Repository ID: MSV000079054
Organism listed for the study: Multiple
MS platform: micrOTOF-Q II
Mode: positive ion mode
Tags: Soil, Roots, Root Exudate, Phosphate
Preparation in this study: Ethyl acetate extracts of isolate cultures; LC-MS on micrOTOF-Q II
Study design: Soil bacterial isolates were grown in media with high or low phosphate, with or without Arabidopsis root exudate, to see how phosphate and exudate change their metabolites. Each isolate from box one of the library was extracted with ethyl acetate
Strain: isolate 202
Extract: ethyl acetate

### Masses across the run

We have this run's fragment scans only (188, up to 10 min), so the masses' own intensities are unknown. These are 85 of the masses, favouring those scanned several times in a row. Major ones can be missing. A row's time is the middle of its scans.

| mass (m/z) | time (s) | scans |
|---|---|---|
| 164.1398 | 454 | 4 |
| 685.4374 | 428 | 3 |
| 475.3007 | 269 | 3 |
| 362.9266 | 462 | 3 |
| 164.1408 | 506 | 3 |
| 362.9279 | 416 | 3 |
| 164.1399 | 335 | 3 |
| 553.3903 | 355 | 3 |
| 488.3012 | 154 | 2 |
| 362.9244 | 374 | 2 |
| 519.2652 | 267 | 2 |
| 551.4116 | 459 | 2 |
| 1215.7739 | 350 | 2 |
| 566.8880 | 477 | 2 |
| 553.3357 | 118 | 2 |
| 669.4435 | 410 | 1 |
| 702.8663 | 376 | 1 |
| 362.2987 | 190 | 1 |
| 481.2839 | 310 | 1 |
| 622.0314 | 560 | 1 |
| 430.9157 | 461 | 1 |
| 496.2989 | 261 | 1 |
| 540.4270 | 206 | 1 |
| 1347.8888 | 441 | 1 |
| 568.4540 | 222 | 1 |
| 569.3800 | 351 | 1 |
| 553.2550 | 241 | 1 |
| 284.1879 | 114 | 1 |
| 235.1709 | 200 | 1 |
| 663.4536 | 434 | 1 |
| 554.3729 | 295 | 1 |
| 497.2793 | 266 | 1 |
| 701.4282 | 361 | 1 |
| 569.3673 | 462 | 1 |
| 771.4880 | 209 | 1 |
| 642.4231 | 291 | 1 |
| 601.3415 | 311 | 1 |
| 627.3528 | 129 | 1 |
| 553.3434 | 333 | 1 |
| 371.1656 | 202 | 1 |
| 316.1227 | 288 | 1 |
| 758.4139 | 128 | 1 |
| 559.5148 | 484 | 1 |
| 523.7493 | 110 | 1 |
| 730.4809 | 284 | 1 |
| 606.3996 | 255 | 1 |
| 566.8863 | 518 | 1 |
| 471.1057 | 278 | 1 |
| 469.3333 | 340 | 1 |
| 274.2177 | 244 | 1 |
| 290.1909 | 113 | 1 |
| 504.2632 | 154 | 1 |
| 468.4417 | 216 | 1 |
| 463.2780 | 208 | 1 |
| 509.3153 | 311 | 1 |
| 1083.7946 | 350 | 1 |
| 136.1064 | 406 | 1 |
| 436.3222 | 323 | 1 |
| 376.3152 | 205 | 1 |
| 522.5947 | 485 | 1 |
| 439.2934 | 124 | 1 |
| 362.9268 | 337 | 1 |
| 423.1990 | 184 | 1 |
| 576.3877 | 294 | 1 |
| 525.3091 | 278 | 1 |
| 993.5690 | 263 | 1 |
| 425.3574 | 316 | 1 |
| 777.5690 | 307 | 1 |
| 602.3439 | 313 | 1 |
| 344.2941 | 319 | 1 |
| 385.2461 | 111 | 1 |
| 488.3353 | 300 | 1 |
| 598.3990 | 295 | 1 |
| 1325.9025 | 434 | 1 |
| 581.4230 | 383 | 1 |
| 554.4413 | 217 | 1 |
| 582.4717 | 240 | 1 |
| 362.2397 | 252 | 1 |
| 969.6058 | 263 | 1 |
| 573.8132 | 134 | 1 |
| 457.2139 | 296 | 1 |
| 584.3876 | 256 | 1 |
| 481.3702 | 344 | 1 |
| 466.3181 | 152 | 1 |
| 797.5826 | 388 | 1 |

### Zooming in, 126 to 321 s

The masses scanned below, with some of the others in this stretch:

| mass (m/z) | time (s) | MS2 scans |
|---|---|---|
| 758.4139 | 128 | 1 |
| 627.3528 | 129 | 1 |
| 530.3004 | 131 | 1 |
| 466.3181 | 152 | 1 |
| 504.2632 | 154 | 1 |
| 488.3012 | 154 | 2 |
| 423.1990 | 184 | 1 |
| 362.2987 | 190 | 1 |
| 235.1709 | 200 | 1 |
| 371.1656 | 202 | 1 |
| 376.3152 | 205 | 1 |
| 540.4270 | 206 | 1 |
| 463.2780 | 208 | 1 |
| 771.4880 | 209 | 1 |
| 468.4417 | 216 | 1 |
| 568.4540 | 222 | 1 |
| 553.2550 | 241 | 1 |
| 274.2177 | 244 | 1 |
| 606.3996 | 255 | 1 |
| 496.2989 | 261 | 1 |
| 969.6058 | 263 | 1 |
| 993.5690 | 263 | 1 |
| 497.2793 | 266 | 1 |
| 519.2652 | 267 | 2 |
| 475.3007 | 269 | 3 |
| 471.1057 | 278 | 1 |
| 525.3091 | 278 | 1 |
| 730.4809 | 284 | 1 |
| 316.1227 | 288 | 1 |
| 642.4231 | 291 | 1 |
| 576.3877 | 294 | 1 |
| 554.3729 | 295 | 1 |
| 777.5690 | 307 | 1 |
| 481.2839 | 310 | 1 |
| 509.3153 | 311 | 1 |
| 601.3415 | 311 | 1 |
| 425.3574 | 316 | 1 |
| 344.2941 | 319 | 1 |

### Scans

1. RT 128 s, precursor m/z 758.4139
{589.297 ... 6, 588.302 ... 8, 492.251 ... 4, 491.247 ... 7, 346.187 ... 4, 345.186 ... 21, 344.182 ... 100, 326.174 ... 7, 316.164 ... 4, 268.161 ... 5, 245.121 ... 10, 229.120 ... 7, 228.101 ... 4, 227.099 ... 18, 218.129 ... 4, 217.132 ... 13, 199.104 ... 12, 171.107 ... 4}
C37H56N7O10+; most likely C37H55N7O10 as [M+H]+. No structure assigned. (p = 0.84). Likely class: Carboxylic acids and derivatives.
Ranked candidates for C37H55N7O10 [M+H]+:
CC(NC(=O)C(N)C(C)C)C(=O)N1CCCC1C(=O)NC(Cc1ccccc1)C(=O)N1CCCC1C(=O)NC(CCC(=O)O)C(=O)NC(C(=O)O)C(C)C (in silico): 0.22
something else: 0.78
Annotated peaks:
268.161 C8H22N5O5+
227.099 C5H15N4O6+
199.104 C4H15N4O5+

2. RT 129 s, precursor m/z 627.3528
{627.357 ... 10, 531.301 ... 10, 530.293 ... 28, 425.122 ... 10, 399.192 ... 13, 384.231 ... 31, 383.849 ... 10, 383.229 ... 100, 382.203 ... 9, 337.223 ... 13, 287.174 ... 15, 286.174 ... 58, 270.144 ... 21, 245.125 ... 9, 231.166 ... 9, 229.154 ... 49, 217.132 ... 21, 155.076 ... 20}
C32H47N6O7+; most likely C32H46N6O7 as [M+H]+. No structure assigned. (p = 0.74).
Ranked candidates for C32H46N6O7 [M+H]+:
Isoleucine, L-prolyl-phenylalanyl-prolylglycyl-prolyl-, CCC(C)C(NC(=O)C1CCCN1C(=O)CNC(=O)C1CCCN1C(=O)C(Cc1ccccc1)NC(=O)C1CCCN1)C(=O)O: 0.47
something else: 0.53
Annotated peaks:
627.357 precursor
530.293 C27H40N5O6+ loss of C5H7NO
382.203 C23H28NO4+
245.125 C9H17N4O4+
229.154 C11H21N2O3+

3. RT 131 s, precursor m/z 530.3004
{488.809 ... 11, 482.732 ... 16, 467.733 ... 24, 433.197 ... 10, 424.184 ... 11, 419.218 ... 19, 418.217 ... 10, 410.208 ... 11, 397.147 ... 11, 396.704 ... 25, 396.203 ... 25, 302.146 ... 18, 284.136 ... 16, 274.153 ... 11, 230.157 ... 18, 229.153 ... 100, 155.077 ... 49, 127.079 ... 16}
[M+H]+ of C27H39N5O6; a weak lead is CCC(C)C(NC(=O)C1CCCN1C(=O)CNC(=O)C1CCCN1C(=O)C(N)Cc1ccccc1)C(=O)O or something close to it. (p = 0.52). Likely class: Polypeptides. A better scan would help confirm this.
Ranked candidates for C27H39N5O6 [M+H]+:
CCC(C)C(NC(=O)C1CCCN1C(=O)CNC(=O)C1CCCN1C(=O)C(N)Cc1ccccc1)C(=O)O: 0.33
CC(C)CC(NC(=O)C1CCCN1C(=O)CNC(=O)C1CCCN1C(=O)C(N)Cc1ccccc1)C(=O)O (in silico): 0.07
CCC(C)C(NC(=O)C1CCCN1C(=O)C(Cc1ccccc1)NC(=O)C1CCCN1C(=O)CN)C(=O)O: 0.03
something else: 0.57
Annotated peaks:
419.218 C22H31N2O6+
418.217 C25H28N3O3+
284.136 C11H18N5O4+
229.153 C11H21N2O3+

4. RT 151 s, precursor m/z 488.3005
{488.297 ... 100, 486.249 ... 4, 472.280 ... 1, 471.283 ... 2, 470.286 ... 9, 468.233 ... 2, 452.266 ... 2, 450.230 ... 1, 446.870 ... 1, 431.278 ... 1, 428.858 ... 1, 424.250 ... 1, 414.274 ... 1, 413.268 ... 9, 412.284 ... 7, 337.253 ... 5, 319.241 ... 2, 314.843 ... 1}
Tentatively glycocholic acid, CC(CCC(=O)NCC(=O)O)C1CCC2C3C(O)CC4CC(O)CCC4(C)C3CC(O)C12C (C26H43NO6, [M+Na]+). (p = 0.59). Likely class: Steroids and steroid derivatives.
Ranked candidates for C26H43NO6 [M+Na]+:
glycocholic acid, CC(CCC(=O)NCC(=O)O)C1CCC2C3C(O)CC4CC(O)CCC4(C)C3CC(O)C12C: 0.59
CC(CCC(=O)NCC(=O)O)C1CCC2C3(O)CCC4CC(O)CCC4(C)C3CC(O)C12C: 0.04
something else: 0.37
Annotated peaks:
488.297 precursor
470.286 C26H41NNaO5+ loss of H2O

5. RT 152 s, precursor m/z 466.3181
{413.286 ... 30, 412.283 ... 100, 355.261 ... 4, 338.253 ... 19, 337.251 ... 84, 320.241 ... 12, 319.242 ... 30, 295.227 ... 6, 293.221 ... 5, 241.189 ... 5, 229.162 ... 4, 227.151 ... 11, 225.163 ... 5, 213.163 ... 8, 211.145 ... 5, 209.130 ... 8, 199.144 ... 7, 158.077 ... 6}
Comes out with scan 4, and together they fit one molecule, C26H43NO6, as [M+Na]+ there and [M+H]+ here. Tentatively glycocholic acid, CC(CCC(=O)NCC(=O)O)C1CCC2C3C(O)CC4CC(O)CCC4(C)C3CC(O)C12C (C26H43NO6, [M+H]+). (p = 0.56). Likely class: Steroids and steroid derivatives.
Ranked candidates for C26H43NO6 [M+H]+:
glycocholic acid, CC(CCC(=O)NCC(=O)O)C1CCC2C3C(O)CC4CC(O)CCC4(C)C3CC(O)C12C: 0.56
CC(CCC(=O)NCC(=O)O)C1CCC2C3(O)CCC4CC(O)CCC4(C)C3CC(O)C12C: 0.06
something else: 0.38
Annotated peaks:
412.283 C26H38NO3+ loss of 3 H2O
337.251 C24H33O+
320.241 C16H34NO5+
319.242 C24H31+
295.227 C18H31O3+
225.163 C17H21+
213.163 C16H21+
209.130 C16H17+

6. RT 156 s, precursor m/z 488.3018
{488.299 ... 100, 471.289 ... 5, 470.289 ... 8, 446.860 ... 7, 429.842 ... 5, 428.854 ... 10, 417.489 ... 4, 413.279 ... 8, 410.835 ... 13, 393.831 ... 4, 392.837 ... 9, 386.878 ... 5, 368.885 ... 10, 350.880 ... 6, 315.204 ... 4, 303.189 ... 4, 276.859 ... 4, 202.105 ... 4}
Ion formula probably C26H43NNaO6+. A better scan would help confirm this.

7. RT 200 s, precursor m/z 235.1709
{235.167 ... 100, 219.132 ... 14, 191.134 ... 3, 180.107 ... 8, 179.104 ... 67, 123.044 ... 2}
Ion formula probably C15H23O2+. A better scan would help confirm this.

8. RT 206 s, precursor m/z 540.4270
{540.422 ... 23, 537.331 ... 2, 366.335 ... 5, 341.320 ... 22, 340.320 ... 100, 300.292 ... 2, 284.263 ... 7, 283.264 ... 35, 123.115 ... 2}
C31H58NO6+; most likely C31H57NO6 as [M+H]+. No structure assigned. (p = 0.81). Likely class: Fatty Acyls.
Ranked candidates for C31H57NO6 [M+H]+:
CCCCCCCCCCCCCCCC(=O)OCCN1C(C)(C)CC(OC(=O)CCC(=O)O)CC1(C)C (in silico): 0.23
something else: 0.77
Annotated peaks:
540.422 precursor
366.335 C23H44NO2+
340.320 C21H42NO2+
283.264 C18H35O2+

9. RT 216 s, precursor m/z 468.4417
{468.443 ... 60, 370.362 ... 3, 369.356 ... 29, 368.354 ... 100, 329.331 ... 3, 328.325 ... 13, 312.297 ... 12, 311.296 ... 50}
[M+H]+ of C29H57NO3; a weak lead is CCCCCCCCCCCCCCCCCC(=O)OCCN1C(C)(C)CC(O)CC1(C)C or something close to it. (p = 0.63). Likely class: Fatty Acyls.
Annotated peaks:
468.443 precursor
368.354 C23H46NO2+
328.325 C20H42NO2+
311.296 C20H39O2+

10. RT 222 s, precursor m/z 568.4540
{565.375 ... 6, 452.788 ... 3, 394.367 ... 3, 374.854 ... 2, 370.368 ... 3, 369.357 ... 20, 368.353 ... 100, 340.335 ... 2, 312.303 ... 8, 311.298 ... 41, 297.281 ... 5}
C33H62NO6+; most likely C33H61NO6 as [M+H]+. No structure assigned. (p = 0.83).
Ranked candidates for C33H61NO6 [M+H]+:
CCCCCCCCCCCCCCCCCC(=O)OCCN1C(C)(C)CC(OC(=O)CCC(=O)O)CC1(C)C (in silico): 0.21
something else: 0.79
Annotated peaks:
368.353 C23H46NO2+
311.298 C20H39O2+
297.281 C19H37O2+

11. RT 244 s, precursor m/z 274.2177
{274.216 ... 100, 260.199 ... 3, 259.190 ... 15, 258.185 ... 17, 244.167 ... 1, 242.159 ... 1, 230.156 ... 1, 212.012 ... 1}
C18H28NO+; most likely C18H27NO as [M+H]+. No structure assigned. A better scan would help confirm this. (p = 0.78).
Ranked candidates for C18H27NO [M+H]+:
5,7-ditert-butyl-2-propan-2-yl-1,3-benzoxazole, CC(C)c1nc2cc(C(C)(C)C)cc(C(C)(C)C)c2o1: 0.22
CC(C)(C)c1cc(C2=NCCC2)cc(C(C)(C)C)c1O (in silico): 0.10
4,7-ditert-butyl-5-propan-2-ylfuro[2,3-c]pyridine, CC(C)c1nc(C(C)(C)C)c2occc2c1C(C)(C)C: 0.03
something else: 0.65
Annotated peaks:
274.216 precursor
260.199 C17H26NO+ loss of CH2
258.185 C17H24NO+ loss of CH4
230.156 C15H20NO+ loss of C3H8

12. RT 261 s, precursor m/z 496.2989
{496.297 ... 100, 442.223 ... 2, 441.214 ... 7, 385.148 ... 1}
Ion formula probably C28H44NNaO3P+. This ion alone may not settle the call.

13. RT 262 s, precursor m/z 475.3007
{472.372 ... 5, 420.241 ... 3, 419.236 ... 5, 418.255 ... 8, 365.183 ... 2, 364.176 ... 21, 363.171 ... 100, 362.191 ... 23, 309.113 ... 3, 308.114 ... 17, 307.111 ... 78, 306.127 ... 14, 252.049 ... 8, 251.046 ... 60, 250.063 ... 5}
Tentatively bis(2,4-ditert-butylphenyl) hydrogen phosphate, CC(C)(C)c1ccc(OP(=O)(O)Oc2ccc(C(C)(C)C)cc2C(C)(C)C)c(C(C)(C)C)c1 (C28H43O4P, [M+H]+). (p = 0.70).
Ranked candidates for C28H43O4P [M+H]+:
bis(2,4-ditert-butylphenyl) hydrogen phosphate, CC(C)(C)c1ccc(OP(=O)(O)Oc2ccc(C(C)(C)C)cc2C(C)(C)C)c(C(C)(C)C)c1: 0.70
something else: 0.30
Annotated peaks:
419.236 C24H36O4P+ loss of C4H8
363.171 C20H28O4P+
307.111 C16H20O4P+
251.046 C12H12O4P+

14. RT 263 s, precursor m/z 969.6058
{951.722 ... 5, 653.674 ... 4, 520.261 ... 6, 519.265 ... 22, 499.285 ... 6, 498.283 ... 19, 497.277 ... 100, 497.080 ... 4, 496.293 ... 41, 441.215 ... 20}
Ion formula probably C56H88N2NaO6P2+. This ion alone may not settle the call. (p = 0.62)

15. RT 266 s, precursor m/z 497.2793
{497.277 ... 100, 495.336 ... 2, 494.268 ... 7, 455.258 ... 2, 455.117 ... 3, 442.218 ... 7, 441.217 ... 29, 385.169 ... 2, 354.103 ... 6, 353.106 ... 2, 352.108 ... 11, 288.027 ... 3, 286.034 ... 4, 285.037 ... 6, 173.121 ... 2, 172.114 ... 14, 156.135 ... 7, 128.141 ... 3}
Comes out with scan 13, and the two masses fit one molecule, C28H43O4P, as [M+H]+ there and [M+Na]+ here. That would make the ion C28H43NaO4P+.

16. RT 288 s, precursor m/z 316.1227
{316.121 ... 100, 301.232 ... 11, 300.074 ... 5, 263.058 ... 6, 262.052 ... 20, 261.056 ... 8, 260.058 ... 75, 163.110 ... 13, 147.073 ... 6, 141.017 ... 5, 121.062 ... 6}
Likely Bumetrizole, Cc1cc(-n2nc3ccc(Cl)cc3n2)c(O)c(C(C)(C)C)c1 (C17H18ClN3O, [M+H]+). (p = 0.82). Likely class: Azoles.
Ranked candidates for C17H18ClN3O [M+H]+:
Bumetrizole, Cc1cc(-n2nc3ccc(Cl)cc3n2)c(O)c(C(C)(C)C)c1: 0.82
something else: 0.18
Annotated peaks:
316.121 precursor
260.058 C13H11ClN3O+ loss of C4H8

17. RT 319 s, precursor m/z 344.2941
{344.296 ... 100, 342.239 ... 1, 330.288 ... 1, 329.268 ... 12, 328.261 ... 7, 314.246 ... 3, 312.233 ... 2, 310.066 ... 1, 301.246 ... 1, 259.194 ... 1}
Ion formula probably C23H38NO+. (p = 0.64).
Annotated peaks:
344.296 precursor
328.261 C22H34NO+ loss of CH4
314.246 C21H32NO+ loss of C2H6

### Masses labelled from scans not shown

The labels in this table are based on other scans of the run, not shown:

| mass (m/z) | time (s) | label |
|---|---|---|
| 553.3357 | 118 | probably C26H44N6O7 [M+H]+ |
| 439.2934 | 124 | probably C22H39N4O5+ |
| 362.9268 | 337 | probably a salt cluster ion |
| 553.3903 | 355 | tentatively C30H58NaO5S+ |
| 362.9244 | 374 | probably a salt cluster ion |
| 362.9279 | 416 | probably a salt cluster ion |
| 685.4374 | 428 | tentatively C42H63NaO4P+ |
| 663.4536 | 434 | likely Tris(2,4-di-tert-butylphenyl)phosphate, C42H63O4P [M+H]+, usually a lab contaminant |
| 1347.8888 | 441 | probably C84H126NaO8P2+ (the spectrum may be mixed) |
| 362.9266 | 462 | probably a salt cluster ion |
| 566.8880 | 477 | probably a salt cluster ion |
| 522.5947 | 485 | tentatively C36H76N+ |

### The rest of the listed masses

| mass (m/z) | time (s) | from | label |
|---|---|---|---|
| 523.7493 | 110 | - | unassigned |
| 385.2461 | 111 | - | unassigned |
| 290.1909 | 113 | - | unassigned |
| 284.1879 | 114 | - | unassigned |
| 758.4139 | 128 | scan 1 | probably C37H55N7O10 [M+H]+ |
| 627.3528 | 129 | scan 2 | probably C32H46N6O7 [M+H]+ |
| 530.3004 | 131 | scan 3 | tentatively CCC(C)C(NC(=O)C1CCCN1C(=O)CNC(=O)C1CCCN1C(=O)C(N)Cc1ccccc1)C(=O)O or an isomer, C27H39N5O6 [M+H]+ |
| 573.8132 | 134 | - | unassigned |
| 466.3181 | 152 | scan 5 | tentatively glycocholic acid, C26H43NO6 [M+H]+ |
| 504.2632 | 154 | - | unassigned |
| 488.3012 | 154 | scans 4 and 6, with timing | probably [M+Na]+ of the molecule that gives 466.3181 (tentatively glycocholic acid) |
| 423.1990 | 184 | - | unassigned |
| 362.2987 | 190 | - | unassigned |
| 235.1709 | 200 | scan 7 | tentatively C15H23O2+ |
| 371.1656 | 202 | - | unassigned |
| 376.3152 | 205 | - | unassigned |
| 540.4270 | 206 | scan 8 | probably C31H57NO6 [M+H]+ |
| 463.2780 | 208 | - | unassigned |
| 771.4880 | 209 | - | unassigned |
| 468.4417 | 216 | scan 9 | tentatively CCCCCCCCCCCCCCCCCC(=O)OCCN1C(C)(C)CC(O)CC1(C)C or an isomer, C29H57NO3 [M+H]+, usually a lab contaminant |
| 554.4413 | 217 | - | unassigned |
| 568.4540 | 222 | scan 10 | probably C33H61NO6 [M+H]+ |
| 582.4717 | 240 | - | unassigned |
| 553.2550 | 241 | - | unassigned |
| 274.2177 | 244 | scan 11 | probably C18H27NO [M+H]+ |
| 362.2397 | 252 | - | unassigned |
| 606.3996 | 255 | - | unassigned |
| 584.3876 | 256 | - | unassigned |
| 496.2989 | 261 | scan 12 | tentatively C28H44NNaO3P+ |
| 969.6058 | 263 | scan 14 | tentatively C56H88N2NaO6P2+ |
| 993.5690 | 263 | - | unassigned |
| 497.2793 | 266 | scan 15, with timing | probably [M+Na]+ of the molecule that gives 475.3007 (C28H43O4P), usually a lab contaminant |
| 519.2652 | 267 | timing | probably [M+2Na-H]+ of the molecule that gives 475.3007 (C28H43O4P), usually a lab contaminant |
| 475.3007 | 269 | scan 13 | tentatively bis(2,4-ditert-butylphenyl) hydrogen phosphate, C28H43O4P [M+H]+, usually a lab contaminant |
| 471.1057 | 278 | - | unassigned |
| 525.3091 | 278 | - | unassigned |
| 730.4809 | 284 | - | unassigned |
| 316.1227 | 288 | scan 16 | likely Bumetrizole, C17H18ClN3O [M+H]+, usually a lab contaminant |
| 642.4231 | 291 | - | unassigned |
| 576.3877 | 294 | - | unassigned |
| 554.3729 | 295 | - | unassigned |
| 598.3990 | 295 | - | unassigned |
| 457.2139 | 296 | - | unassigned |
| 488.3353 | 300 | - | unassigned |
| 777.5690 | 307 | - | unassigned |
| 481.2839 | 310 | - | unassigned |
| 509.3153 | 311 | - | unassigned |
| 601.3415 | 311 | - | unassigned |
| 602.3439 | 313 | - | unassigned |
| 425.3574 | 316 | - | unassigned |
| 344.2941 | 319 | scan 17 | tentatively C23H38NO+ |
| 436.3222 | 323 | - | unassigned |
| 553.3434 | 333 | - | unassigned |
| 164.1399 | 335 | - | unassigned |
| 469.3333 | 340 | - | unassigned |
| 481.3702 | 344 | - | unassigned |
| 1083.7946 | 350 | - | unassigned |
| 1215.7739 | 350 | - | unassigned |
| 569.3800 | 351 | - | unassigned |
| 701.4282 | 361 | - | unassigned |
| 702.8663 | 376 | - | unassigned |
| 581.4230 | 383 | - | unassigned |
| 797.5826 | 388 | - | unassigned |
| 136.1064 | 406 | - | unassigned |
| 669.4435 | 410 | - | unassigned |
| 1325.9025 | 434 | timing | probably [2M+H]+ of the molecule that gives 663.4536 (likely Tris(2,4-di-tert-butylphenyl)phosphate), usually a lab contaminant |
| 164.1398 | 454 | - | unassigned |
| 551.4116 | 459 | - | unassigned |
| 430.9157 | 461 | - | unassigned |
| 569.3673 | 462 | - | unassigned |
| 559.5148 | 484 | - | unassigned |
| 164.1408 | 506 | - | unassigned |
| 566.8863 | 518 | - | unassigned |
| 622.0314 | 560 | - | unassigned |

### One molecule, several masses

- At 152 s, 2 masses probably come from one molecule, tentatively glycocholic acid (C26H43NO6): 466.3181 [M+H]+ and 488.3012 [M+Na]+.
- At 269 s, 3 masses probably come from one molecule, tentatively bis(2,4-ditert-butylphenyl) hydrogen phosphate (C28H43O4P), usually a lab contaminant: 475.3007 [M+H]+, 497.2793 [M+Na]+ and 519.2652 [M+2Na-H]+.
- At 434 s, 2 masses probably come from one molecule, likely Tris(2,4-di-tert-butylphenyl)phosphate (C42H63O4P), usually a lab contaminant: 663.4536 [M+H]+ and 1325.9025 [2M+H]+.